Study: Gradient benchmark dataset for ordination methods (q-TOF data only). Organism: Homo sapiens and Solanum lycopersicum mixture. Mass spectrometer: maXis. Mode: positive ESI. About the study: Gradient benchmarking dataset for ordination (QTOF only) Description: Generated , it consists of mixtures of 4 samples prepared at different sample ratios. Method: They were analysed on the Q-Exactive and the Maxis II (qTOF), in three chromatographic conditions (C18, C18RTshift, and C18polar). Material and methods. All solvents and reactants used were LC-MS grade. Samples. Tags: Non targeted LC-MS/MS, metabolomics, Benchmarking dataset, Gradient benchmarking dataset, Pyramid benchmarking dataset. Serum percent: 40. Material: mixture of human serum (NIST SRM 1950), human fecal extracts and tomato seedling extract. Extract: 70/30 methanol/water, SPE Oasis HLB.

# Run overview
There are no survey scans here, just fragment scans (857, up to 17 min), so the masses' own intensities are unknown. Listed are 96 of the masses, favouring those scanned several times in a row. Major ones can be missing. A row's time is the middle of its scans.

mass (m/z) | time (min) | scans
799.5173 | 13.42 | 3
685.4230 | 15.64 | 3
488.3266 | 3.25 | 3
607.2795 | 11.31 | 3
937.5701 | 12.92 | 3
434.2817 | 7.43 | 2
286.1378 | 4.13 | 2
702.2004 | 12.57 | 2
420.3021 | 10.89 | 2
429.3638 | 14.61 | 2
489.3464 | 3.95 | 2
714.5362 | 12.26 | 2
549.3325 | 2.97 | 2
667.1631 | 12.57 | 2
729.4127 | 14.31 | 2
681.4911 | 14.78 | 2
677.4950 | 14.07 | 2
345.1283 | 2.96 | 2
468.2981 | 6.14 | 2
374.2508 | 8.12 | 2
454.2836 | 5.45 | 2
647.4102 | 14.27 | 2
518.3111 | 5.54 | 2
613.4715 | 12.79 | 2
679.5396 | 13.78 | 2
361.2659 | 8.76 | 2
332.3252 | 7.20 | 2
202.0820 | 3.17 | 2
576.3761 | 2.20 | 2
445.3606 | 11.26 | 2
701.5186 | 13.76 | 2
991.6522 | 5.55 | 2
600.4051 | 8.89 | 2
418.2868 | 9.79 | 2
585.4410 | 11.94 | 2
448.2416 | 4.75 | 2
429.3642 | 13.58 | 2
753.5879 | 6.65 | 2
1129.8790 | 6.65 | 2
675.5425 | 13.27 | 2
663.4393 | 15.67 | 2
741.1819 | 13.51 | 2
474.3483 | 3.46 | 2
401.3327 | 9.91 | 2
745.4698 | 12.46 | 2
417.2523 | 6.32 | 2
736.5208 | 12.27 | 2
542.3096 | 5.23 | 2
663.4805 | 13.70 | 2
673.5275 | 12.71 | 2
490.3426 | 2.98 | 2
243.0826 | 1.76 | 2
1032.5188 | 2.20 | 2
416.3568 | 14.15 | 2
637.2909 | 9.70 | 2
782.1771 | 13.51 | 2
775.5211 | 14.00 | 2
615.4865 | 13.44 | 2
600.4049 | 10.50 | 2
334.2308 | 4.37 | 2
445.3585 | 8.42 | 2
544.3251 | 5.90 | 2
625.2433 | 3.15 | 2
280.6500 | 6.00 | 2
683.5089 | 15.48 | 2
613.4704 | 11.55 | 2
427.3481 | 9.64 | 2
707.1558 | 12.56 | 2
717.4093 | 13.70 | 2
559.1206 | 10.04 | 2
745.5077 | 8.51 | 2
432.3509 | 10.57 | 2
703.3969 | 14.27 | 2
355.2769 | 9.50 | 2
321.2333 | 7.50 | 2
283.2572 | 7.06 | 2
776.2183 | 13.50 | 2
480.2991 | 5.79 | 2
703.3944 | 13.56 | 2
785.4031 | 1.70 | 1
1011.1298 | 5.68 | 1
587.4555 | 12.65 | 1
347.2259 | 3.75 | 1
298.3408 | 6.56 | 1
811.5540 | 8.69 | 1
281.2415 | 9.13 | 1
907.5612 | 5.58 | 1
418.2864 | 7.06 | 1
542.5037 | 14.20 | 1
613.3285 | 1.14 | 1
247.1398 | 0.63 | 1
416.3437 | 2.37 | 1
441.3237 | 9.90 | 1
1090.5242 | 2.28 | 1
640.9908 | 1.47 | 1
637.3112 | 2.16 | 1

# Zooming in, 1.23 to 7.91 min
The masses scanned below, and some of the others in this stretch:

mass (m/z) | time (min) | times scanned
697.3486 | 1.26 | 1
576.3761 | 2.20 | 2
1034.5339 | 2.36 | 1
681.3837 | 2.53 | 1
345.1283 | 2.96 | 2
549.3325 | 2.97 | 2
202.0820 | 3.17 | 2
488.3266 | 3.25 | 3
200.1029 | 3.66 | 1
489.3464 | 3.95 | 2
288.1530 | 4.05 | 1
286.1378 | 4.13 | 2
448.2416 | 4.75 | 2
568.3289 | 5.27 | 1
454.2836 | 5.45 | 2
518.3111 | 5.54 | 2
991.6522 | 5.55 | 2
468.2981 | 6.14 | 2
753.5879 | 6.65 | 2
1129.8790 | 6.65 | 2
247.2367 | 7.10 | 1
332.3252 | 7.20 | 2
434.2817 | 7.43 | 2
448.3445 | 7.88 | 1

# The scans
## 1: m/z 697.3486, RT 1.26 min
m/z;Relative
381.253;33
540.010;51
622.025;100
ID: Best ion formula, uncertain: C41H49N2O8+.

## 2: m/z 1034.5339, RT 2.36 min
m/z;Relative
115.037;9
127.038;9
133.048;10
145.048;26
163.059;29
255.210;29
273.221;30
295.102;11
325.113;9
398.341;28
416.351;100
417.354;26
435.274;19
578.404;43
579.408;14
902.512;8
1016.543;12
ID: Best ion formula, uncertain: C50H82NO21+. What was isolated is the M+2 isotope of that ion.

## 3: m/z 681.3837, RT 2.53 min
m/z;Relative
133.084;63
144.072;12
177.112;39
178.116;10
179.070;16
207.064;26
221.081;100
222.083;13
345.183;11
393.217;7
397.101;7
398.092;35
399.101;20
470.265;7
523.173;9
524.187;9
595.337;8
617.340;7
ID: Best ion formula, uncertain: C36H57O12+. This ion alone may not settle the call.
Peak formulas, by exact mass:
  345.183 C24H25O2+
  221.081 C12H13O4+
  207.064 C11H11O4+
  179.070 C10H11O3+
  177.112 C8H17O4+

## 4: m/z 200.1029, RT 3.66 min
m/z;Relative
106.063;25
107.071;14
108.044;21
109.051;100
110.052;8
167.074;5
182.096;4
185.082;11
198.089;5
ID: Best ion formula, uncertain: C8H14N3O3+. This scan alone may not settle the call.
Peak formulas, by exact mass:
  108.044 C6H6NO+
  107.071 C4H11O3+

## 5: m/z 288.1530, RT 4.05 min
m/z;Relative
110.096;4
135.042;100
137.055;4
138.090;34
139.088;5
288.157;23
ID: Best ion formula, uncertain: C15H23NNaO3+.
Peak formulas, by exact mass:
  288.157 C15H23NNaO3+ (precursor)
  110.096 C7H12N+

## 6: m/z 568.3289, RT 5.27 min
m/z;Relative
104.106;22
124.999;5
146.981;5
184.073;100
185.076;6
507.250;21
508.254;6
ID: A weak lead: PC 18:1;O2, C26H50NO10P, [M+H]+.
Peak formulas, by exact mass:
  184.073 C5H15NO4P+
  124.999 C2H6O4P+
  104.106 C5H14NO+

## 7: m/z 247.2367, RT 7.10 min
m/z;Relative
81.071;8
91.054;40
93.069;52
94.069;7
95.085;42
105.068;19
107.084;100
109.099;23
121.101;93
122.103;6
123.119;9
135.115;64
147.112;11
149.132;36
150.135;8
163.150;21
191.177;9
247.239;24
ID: Best ion formula, uncertain: C16H32Na+.

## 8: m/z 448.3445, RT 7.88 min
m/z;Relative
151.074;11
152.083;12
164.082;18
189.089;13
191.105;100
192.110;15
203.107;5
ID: Best ion formula, uncertain: C25H47NNaO4+. This ion alone may not settle the call.
Peak formulas, by exact mass:
  203.107 C13H15O2+

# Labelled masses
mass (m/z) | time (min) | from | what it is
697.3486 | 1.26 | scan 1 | tentatively C41H49N2O8+
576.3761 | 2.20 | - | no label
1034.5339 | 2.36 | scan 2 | perhaps an isotope peak of C50H82NO21+
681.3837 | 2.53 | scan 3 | tentatively C36H57O12+
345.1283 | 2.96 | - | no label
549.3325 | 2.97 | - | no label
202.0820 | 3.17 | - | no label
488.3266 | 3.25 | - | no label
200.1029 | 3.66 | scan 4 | tentatively C8H14N3O3+
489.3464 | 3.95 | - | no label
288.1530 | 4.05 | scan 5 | tentatively C15H23NNaO3+
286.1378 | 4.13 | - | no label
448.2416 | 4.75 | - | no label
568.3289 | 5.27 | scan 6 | tentatively PC 18:1;O2, C26H50NO10P [M+H]+
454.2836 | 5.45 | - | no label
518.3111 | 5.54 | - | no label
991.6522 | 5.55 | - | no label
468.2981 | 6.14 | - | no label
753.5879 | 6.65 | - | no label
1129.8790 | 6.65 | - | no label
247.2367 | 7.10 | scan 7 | tentatively C16H32Na+
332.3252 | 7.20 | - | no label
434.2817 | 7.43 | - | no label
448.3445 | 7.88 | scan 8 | tentatively C25H47NNaO4+